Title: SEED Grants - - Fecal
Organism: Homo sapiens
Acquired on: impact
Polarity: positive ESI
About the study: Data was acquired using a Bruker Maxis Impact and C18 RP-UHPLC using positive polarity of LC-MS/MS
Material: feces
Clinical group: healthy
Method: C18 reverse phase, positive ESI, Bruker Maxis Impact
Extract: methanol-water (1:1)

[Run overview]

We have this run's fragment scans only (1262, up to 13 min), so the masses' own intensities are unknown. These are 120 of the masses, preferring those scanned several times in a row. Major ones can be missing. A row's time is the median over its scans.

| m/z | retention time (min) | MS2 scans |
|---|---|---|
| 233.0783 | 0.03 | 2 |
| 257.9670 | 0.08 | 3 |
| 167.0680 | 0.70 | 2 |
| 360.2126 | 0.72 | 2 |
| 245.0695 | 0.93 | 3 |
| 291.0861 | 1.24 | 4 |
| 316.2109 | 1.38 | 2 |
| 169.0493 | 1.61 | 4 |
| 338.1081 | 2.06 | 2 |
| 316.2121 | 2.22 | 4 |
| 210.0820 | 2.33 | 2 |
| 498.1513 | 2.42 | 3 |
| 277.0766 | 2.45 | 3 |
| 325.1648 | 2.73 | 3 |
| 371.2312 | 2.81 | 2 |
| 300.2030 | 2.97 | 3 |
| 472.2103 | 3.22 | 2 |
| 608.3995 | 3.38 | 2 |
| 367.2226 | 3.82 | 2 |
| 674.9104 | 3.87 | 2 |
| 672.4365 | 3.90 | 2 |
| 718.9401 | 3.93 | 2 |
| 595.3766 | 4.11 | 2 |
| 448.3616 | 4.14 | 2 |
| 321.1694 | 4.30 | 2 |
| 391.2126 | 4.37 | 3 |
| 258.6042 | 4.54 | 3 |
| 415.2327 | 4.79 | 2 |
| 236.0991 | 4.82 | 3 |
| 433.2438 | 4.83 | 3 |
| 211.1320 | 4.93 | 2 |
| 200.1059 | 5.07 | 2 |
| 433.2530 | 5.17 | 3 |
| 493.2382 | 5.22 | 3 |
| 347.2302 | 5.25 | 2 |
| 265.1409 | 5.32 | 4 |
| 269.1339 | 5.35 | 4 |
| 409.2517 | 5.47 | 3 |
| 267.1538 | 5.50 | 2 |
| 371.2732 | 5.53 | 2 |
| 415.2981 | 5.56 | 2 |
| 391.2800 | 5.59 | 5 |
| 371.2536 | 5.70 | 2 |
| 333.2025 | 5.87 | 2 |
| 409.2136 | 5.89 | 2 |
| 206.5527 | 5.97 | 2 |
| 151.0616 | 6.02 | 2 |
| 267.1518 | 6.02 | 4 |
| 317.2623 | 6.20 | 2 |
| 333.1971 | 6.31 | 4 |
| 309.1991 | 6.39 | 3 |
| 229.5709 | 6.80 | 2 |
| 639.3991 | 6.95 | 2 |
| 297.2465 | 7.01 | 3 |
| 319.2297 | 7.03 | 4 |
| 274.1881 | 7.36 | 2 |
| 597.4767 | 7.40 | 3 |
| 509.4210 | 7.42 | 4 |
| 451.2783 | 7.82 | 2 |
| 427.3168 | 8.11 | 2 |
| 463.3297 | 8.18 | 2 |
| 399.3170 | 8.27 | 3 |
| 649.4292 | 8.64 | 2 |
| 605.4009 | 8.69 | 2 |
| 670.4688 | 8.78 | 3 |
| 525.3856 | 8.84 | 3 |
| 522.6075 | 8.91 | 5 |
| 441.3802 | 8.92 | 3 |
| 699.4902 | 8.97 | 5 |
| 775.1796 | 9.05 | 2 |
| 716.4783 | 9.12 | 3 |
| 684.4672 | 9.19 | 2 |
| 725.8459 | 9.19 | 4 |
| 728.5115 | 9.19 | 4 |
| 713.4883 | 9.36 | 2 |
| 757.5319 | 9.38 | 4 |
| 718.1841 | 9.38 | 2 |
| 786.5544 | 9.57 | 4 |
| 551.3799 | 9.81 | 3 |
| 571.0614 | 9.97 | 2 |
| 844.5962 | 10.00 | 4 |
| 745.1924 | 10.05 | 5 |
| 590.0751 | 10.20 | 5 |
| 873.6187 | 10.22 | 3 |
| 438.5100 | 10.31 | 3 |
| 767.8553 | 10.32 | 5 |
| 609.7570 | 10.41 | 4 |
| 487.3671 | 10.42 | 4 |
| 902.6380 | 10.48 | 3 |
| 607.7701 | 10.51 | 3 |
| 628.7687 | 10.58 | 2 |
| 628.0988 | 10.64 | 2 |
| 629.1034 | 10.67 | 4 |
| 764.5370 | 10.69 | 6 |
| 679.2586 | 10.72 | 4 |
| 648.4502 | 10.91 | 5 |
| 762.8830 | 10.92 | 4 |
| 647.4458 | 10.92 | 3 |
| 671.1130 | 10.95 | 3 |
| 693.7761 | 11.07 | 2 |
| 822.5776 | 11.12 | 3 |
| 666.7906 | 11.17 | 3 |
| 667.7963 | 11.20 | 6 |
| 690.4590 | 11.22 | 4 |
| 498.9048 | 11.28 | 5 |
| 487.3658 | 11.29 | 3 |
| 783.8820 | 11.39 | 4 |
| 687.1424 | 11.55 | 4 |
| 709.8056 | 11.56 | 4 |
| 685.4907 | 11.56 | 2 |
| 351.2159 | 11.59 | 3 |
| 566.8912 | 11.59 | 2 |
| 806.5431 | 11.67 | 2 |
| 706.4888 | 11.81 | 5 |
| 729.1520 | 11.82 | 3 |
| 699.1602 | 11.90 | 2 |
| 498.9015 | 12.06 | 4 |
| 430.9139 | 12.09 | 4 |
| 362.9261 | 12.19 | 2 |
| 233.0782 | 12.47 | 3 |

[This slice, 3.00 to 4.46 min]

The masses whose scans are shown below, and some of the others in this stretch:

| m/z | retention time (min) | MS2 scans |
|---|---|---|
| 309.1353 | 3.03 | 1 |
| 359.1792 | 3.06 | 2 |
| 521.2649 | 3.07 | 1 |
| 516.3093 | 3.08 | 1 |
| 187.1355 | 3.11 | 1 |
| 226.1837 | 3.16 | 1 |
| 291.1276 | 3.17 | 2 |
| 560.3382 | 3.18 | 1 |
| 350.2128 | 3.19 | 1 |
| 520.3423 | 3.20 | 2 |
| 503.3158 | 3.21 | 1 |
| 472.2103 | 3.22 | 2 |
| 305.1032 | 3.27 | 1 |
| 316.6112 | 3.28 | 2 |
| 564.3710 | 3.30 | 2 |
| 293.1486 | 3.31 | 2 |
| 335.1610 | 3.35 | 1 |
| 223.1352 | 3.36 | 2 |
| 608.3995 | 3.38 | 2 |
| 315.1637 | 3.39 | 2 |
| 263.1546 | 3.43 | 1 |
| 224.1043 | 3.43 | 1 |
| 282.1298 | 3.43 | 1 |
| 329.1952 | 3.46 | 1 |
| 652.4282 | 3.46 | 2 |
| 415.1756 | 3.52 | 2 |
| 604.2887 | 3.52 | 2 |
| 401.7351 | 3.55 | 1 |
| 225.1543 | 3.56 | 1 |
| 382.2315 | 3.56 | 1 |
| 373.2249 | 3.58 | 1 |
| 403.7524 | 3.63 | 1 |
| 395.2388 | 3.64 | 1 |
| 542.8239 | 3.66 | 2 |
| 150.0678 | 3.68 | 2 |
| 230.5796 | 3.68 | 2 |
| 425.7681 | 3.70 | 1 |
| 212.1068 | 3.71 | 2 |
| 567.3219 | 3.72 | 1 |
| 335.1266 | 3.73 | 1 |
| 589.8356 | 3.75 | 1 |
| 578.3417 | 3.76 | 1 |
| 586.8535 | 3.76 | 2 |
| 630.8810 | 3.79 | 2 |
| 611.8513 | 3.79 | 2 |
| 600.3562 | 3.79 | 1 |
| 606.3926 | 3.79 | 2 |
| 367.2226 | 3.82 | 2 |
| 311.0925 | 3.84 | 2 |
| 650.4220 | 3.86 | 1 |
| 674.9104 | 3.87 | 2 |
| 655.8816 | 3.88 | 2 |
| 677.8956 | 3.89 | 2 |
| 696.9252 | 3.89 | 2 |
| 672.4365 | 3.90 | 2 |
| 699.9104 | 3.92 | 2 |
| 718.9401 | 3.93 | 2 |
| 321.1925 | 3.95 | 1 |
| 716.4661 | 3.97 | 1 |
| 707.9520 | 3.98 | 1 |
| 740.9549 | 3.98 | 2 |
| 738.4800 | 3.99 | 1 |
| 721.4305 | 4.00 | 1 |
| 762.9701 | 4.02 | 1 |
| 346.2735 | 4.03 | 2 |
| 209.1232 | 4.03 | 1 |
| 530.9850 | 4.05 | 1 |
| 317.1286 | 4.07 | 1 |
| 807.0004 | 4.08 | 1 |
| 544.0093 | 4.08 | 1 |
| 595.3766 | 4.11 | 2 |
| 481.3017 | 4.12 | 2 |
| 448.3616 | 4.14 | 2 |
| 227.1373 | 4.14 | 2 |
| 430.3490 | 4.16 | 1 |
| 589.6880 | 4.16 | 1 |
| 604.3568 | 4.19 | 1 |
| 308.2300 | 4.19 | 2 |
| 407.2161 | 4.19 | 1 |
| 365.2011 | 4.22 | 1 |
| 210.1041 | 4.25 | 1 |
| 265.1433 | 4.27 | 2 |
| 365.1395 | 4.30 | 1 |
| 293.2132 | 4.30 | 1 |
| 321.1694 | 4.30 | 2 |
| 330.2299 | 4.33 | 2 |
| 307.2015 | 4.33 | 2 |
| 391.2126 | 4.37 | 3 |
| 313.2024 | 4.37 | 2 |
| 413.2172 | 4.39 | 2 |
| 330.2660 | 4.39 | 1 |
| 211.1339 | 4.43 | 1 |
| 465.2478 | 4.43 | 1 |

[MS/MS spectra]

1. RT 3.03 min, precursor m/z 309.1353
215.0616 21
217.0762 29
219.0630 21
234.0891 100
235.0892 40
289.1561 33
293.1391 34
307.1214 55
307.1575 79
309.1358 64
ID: No confident match or formula.

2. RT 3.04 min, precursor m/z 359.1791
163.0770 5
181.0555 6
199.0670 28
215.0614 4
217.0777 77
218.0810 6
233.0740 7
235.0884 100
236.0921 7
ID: Ranked ion formulas (unconfirmed): C20H24FN2O3+ 0.12.

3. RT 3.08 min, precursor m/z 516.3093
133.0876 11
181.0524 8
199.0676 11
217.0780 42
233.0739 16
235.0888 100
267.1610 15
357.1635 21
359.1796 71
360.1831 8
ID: Composition C22H46NO12+; not identified further. Much of the strong signal is not assigned to this ion.

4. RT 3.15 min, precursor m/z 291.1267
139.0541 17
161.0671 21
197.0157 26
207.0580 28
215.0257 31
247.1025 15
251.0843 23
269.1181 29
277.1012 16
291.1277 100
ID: No confident match or formula.

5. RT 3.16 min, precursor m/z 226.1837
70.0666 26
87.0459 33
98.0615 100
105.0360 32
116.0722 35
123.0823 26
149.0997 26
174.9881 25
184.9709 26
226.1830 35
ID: Small ions: 123.0823 C8H11O+, 116.0722 C5H10NO2+, 87.0459 C4H7O2+, 70.0666 C4H8N+.

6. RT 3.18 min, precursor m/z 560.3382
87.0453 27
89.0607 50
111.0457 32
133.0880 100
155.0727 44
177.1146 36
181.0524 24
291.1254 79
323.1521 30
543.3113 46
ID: Mass differences fit NH3 to 543.3113. Small ions: 89.0607 C4H9O2+, 87.0453 C4H7O2+.

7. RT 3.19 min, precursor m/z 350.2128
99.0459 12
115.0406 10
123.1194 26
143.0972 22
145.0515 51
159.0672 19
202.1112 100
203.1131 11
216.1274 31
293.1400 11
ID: Small ions: 99.0459 C5H7O2+.

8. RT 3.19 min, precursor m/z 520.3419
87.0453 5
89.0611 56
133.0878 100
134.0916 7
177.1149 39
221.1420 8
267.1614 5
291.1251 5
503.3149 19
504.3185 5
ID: Ranked ion formulas (unconfirmed): C28H46N3O6+ 0.12. Mass differences fit NH3 to 503.3149. Small ions: 89.0611 C4H9O2+.

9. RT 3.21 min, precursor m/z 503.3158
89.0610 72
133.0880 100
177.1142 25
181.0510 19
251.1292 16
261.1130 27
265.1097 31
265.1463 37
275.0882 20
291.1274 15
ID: Ranked ion formulas (unconfirmed): C25H47N2O6S+ 0.13. Small ions: 89.0610 C4H9O2+.

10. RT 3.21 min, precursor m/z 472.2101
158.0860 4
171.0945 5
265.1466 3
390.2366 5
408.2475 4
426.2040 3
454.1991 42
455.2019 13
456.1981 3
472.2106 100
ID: Ranked ion formulas (unconfirmed): C25H34N3O2S2+ 0.16. Mass differences fit H2O to 454.1991.

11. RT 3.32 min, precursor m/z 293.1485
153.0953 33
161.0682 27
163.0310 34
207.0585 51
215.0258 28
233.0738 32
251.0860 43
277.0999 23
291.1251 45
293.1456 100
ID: No confident match or formula.

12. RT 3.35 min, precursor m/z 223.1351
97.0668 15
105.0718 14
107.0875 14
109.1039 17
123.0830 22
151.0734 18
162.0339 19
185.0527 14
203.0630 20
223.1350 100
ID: Ion formula probably C13H19O3+. This scan alone may not settle the call.

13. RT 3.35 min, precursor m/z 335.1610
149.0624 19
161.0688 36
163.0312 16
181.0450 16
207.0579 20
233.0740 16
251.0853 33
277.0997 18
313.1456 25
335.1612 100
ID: No annotation.

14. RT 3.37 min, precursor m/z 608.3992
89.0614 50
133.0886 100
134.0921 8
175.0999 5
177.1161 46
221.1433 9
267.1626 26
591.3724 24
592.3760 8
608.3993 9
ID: Mass differences fit NH3 to 591.3724. Small ions: 89.0614 C4H9O2+.

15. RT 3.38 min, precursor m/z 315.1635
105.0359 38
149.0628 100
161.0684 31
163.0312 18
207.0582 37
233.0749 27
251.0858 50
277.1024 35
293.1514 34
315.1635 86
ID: Ion formula probably C19H23O4+. Much of the strong signal is not assigned to this ion.

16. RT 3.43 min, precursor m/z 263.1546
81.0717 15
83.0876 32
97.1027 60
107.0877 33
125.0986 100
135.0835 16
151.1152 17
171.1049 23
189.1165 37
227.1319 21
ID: Mass differences fit 2 H2O to 227.1319. Small ions: 97.1027 C7H13+, 81.0717 C6H9+.

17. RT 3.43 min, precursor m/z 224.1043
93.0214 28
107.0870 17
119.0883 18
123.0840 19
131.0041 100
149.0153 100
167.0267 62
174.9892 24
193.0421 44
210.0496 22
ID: Small ions: 107.0870 C8H11+.

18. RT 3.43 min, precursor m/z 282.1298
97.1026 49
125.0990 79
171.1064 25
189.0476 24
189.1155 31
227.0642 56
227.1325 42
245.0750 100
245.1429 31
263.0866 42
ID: Small ions: 97.1026 C7H13+.

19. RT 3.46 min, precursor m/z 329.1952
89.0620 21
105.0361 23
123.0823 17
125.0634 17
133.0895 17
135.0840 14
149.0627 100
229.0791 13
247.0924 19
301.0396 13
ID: Small ions: 123.0823 C8H11O+.

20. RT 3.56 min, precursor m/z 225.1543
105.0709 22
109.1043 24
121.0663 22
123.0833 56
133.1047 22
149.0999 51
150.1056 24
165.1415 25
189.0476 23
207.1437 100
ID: Mass differences fit H2O to 207.1437.

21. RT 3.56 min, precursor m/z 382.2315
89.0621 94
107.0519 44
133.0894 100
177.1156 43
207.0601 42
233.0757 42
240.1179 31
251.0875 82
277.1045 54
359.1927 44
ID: No confident match or formula.

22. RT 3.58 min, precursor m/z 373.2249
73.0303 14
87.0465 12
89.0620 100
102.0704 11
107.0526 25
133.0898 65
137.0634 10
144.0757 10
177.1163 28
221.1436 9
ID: Ion formula probably C19H33O7+. This scan alone may not settle the call. Much of the strong signal is not assigned to this ion.

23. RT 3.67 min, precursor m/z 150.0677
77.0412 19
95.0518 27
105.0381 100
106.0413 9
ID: Ion formula probably C7H8N3O+. This scan alone may not settle the call. Much of the strong signal is not assigned to this ion.

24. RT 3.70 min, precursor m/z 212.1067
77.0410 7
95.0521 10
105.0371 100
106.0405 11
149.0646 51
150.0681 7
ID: Ranked ion formulas (unconfirmed): C6H18N3O3S+ 0.55. The first would be C6H17N3O3S as [M+H]+. If C6H18N3O3S+: fragment formulas: 105.0371 C4H9OS+, 77.0410 C3H9S+.

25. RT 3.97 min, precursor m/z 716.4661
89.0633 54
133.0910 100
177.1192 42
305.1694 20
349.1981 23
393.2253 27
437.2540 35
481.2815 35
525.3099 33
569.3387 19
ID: Ion formula probably C34H70NO12S+. Confidence 0.58.
Assigned peaks: 437.2540 C21H41O7S+; 481.2815 C23H45O8S+; 525.3099 C25H49O9S+ (loss of C9H21NO3); 569.3387 C27H53O10S+ (loss of C7H17NO2)

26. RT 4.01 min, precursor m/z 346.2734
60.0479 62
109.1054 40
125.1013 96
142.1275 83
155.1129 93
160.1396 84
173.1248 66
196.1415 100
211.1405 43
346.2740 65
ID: Unknown.

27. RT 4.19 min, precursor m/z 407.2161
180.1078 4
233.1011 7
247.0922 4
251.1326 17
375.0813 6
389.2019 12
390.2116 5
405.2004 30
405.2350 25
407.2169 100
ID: No annotation.

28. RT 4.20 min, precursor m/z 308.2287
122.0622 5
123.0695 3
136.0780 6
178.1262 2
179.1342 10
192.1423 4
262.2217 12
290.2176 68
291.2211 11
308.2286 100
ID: Mass differences fit H2O to 290.2176, CH2O2 to 262.2217.

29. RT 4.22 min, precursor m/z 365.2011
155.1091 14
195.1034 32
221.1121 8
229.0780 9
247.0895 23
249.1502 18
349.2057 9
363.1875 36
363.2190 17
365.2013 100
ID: Ion formula probably C20H29O6+. This scan alone may not settle the call.

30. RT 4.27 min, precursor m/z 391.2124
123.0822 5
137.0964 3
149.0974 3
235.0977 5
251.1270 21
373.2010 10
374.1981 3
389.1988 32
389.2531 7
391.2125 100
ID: Ion formula probably C22H31O6+. Confidence 0.66.
Structure candidates for C22H30O6 [M+H]+, most likely first: 34% Neoquassin, COC1=CC(C)C2CC3OC(O)CC4C(C)=C(OC)C(=O)C(C2(C)C1=O)C34C; 15% CC1(C)CC(=O)C(C(=O)CCCCC(=O)C2C(=O)CC(C)(C)CC2=O)C(=O)C1; 4% CC1=C(CCCCCCCCCCCCC2=C(C)C(=O)OC2=O)C(=O)OC1=O; 47% none of these
Assigned peaks: 123.0822 C8H11O+; 137.0964 C9H13O+; 149.0974 C10H13O+; 235.0977 C13H15O4+ (loss of C9H16O2); 251.1270 C14H19O4+ (loss of C8H12O2); 373.2010 C22H29O5+ (loss of H2O); 391.2125 C22H31O6+ (precursor)

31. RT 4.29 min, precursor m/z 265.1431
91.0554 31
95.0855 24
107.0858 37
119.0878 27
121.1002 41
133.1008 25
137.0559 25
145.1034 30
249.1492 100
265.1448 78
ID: Composition C15H21O4+; not identified further.

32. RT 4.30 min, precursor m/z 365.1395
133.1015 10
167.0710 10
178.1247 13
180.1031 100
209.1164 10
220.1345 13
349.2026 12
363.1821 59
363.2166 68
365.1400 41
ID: Ion formula probably C20H22NaO5+. This scan alone may not settle the call.

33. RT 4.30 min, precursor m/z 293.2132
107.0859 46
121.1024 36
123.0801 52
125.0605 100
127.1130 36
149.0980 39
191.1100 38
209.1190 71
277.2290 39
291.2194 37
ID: Ion formula probably C18H29O3+. Confidence 0.74.
Assigned peaks: 107.0859 C8H11+ (loss of C10H18O3); 121.1024 C9H13+ (loss of C9H16O3); 123.0801 C8H11O+ (loss of C10H18O2); 125.0605 C7H9O2+ (loss of C11H20O); 127.1130 C8H15O+ (loss of C10H14O2); 149.0980 C10H13O+ (loss of C8H16O2); 209.1190 C12H17O3+ (loss of C6H12)

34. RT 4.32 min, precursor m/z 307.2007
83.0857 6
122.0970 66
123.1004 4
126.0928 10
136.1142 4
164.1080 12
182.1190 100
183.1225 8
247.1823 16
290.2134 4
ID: Ion formula probably C17H27N2O3+. Confidence 0.51.
Assigned peaks: 83.0857 C6H11+; 122.0970 C8H12N+ (loss of C9H15NO3); 126.0928 C7H12NO+ (loss of C10H15NO2); 136.1142 C9H14N+ (loss of C8H13NO3); 164.1080 C10H14NO+ (loss of C7H13NO2); 182.1190 C10H16NO2+ (loss of C7H11NO); 247.1823 C15H23N2O+ (loss of C2H4O2)

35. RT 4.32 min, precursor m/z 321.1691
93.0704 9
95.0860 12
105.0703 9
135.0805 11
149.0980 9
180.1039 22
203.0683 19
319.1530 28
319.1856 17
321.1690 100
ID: No annotation.

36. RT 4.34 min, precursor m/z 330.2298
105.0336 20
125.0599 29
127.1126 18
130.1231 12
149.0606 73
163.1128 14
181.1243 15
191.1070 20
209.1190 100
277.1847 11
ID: C17H32NO5+; most likely C17H28O5 as [M+NH4]+. No structure assigned. This scan alone may not settle the call. Confidence 0.74.
Assigned peaks: 105.0336 C7H5O+; 125.0599 C7H9O2+; 127.1126 C8H15O+; 149.0606 C9H9O2+; 163.1128 C11H15O+; 181.1243 C11H17O2+ (loss of C6H15NO3)

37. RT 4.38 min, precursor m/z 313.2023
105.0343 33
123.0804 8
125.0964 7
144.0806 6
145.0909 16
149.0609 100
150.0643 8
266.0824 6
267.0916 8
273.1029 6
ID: Appears at about the same time as scan 36, and the two masses fit one molecule, C17H28O5, as [M+NH4]+ there and [M+H]+ here. So this ion is probably C17H29O5+.
Structure candidates for C17H28O5 [M+H]+, most likely first: 26% Arteether, CCOC1OC2OC3(C)CCC4C(C)CCC(C1C)C24OO3; 5% 4beta-acetoxy-9beta-10beta-15alpha-trihydroxyprobotrydial, CC(=O)OC1CC(C)C2C(O)C(O)C3(C)CC(C)(C)C1C23O; 69% none of these
Assigned peaks: 105.0343 C7H5O+; 123.0804 C8H11O+ (loss of C9H18O4); 125.0964 C8H13O+ (loss of C9H16O4); 149.0609 C9H9O2+

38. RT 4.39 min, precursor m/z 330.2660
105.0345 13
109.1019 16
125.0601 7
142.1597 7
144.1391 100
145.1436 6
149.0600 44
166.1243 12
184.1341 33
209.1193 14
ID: Ion formula probably C18H36NO4+. This scan alone may not settle the call. Confidence 0.90.
Assigned peaks: 105.0345 C7H5O+; 109.1019 C8H13+; 125.0601 C7H9O2+; 142.1597 C9H20N+ (loss of C9H16O4); 144.1391 C8H18NO+ (loss of C10H18O3); 149.0600 C9H9O2+; 166.1243 C10H16NO+; 184.1341 C10H18NO2+ (loss of C8H18O2)

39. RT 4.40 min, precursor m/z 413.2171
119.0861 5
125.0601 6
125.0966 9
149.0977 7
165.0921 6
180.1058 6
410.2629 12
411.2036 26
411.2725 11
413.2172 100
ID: Ion formula probably C19H34NaO8+. Another ion of the same compound would help confirm this. Confidence 0.69.
Assigned peaks: 119.0861 C9H11+; 125.0601 C7H9O2+; 125.0966 C8H13O+; 149.0977 C10H13O+; 165.0921 C10H13O2+; 413.2172 C19H34NaO8+ (precursor)

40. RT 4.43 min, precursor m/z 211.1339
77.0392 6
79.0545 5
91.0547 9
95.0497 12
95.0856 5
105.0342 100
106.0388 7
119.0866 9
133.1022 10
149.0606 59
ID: C12H19O3+; most likely C12H18O3 as [M+H]+. No structure assigned. Confidence 0.82.
Assigned peaks: 77.0392 C6H5+ (loss of C6H14O3); 79.0545 C6H7+ (loss of C6H12O3); 91.0547 C7H7+ (loss of C5H12O3); 95.0497 C6H7O+ (loss of C6H12O2); 95.0856 C7H11+ (loss of C5H8O3); 105.0342 C7H5O+; 119.0866 C9H11+ (loss of C3H8O3); 133.1022 C10H13+ (loss of C2H6O3); 149.0606 C9H9O2+

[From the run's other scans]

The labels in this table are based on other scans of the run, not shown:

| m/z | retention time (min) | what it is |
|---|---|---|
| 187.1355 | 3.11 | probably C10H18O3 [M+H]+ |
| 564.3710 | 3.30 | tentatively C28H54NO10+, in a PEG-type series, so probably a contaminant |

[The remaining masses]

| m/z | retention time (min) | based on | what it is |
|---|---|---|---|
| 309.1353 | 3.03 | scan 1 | unlabelled |
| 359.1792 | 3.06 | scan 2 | unlabelled |
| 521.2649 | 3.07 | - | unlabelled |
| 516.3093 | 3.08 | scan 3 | probably C22H46NO12+ (the spectrum may be mixed) |
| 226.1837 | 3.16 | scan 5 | unlabelled |
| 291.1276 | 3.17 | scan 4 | unlabelled |
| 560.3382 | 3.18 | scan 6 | unlabelled |
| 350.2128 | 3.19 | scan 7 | unlabelled |
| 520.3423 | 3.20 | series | likely an ethoxylated polymer, one of a series 44.026 Da apart in neutral mass |
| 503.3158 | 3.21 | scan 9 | unlabelled |
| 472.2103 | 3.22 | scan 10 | unlabelled |
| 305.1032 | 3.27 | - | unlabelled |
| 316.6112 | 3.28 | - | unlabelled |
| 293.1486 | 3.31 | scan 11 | unlabelled |
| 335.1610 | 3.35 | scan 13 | unlabelled |
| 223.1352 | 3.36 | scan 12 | tentatively C13H19O3+ |
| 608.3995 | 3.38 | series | likely an ethoxylated polymer, one of a series 44.026 Da apart in neutral mass |
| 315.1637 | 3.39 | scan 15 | tentatively C19H23O4+ (the spectrum may be mixed) |
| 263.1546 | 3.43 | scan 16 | unlabelled |
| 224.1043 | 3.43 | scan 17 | unlabelled |
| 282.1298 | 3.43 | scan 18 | unlabelled |
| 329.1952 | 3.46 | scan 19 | unlabelled |
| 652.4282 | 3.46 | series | likely an ethoxylated polymer, one of a series 44.026 Da apart in neutral mass |
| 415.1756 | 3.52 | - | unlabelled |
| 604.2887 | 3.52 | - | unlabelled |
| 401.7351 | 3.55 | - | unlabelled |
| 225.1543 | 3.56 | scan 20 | unlabelled |
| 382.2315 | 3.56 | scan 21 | unlabelled |
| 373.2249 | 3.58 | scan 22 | tentatively C19H33O7+ (the spectrum may be mixed) |
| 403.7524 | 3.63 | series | likely an ethoxylated polymer, one of a series 44.026 Da apart in neutral mass |
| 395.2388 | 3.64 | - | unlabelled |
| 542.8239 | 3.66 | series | likely an ethoxylated polymer, one of a series 44.026 Da apart in neutral mass |
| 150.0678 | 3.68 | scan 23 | tentatively C7H8N3O+ (the spectrum may be mixed) |
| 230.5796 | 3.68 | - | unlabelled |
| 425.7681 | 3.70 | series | likely an ethoxylated polymer, one of a series 44.026 Da apart in neutral mass |
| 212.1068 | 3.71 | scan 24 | unlabelled |
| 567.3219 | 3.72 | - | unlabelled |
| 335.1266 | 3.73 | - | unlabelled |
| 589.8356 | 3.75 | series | likely an ethoxylated polymer, one of a series 44.026 Da apart in neutral mass |
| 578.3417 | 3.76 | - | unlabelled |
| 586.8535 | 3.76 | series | likely an ethoxylated polymer, one of a series 44.026 Da apart in neutral mass |
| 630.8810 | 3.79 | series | likely an ethoxylated polymer, one of a series 44.026 Da apart in neutral mass |
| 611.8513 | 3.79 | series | likely an ethoxylated polymer, one of a series 44.026 Da apart in neutral mass |
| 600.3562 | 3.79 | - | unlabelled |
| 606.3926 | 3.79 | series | likely an ethoxylated polymer, one of a series 44.026 Da apart in neutral mass |
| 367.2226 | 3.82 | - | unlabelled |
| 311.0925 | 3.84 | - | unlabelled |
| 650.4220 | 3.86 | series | likely an ethoxylated polymer, one of a series 44.026 Da apart in neutral mass |
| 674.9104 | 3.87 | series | likely an ethoxylated polymer, one of a series 44.026 Da apart in neutral mass |
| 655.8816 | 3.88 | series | likely an ethoxylated polymer, one of a series 44.026 Da apart in neutral mass |
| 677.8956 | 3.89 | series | likely an ethoxylated polymer, one of a series 44.026 Da apart in neutral mass |
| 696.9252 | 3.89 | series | likely an ethoxylated polymer, one of a series 44.026 Da apart in neutral mass |
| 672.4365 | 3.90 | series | likely an ethoxylated polymer, one of a series 44.026 Da apart in neutral mass |
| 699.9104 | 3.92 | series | likely an ethoxylated polymer, one of a series 44.026 Da apart in neutral mass |
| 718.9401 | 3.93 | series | likely an ethoxylated polymer, one of a series 44.026 Da apart in neutral mass |
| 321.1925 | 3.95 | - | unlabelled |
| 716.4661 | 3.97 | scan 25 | tentatively C34H70NO12S+, in a PEG-type series, so probably a contaminant |
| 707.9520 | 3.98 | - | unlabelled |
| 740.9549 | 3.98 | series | likely an ethoxylated polymer, one of a series 44.026 Da apart in neutral mass |
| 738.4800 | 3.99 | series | likely an ethoxylated polymer, one of a series 44.026 Da apart in neutral mass |
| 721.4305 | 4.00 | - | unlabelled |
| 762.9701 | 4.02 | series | likely an ethoxylated polymer, one of a series 44.026 Da apart in neutral mass |
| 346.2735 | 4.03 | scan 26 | unlabelled |
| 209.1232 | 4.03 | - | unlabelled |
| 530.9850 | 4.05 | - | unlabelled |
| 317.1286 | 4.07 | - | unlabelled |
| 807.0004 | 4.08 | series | likely an ethoxylated polymer, one of a series 44.026 Da apart in neutral mass |
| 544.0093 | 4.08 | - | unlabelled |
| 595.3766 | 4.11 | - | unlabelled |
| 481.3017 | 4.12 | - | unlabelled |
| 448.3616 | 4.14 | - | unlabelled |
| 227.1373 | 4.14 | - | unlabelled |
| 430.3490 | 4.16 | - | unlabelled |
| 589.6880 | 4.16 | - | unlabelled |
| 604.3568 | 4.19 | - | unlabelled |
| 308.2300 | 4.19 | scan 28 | unlabelled |
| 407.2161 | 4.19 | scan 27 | unlabelled |
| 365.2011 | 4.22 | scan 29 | tentatively C20H29O6+ |
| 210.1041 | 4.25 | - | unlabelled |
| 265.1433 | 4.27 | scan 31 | probably C15H21O4+ |
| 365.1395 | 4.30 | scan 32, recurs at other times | tentatively C20H22NaO5+ (perhaps background, or a peak's tail) |
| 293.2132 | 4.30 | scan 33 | tentatively C18H29O3+ |
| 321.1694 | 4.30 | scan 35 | unlabelled |
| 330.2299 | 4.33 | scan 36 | probably C17H28O5 [M+NH4]+ |
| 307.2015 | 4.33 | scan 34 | tentatively C17H27N2O3+ |
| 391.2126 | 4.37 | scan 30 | tentatively C22H31O6+ |
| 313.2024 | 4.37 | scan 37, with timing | probably [M+H]+ of the molecule that gives 330.2299 (C17H28O5) |
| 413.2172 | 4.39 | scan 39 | tentatively C19H34NaO8+ |
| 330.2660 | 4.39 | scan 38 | tentatively C18H36NO4+ |
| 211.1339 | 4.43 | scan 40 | probably C12H18O3 [M+H]+ |
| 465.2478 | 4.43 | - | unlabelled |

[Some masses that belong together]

- At 4.33 min, 2 masses probably come from one molecule, C17H28O5: 330.2299 [M+NH4]+ and 313.2024 [M+H]+.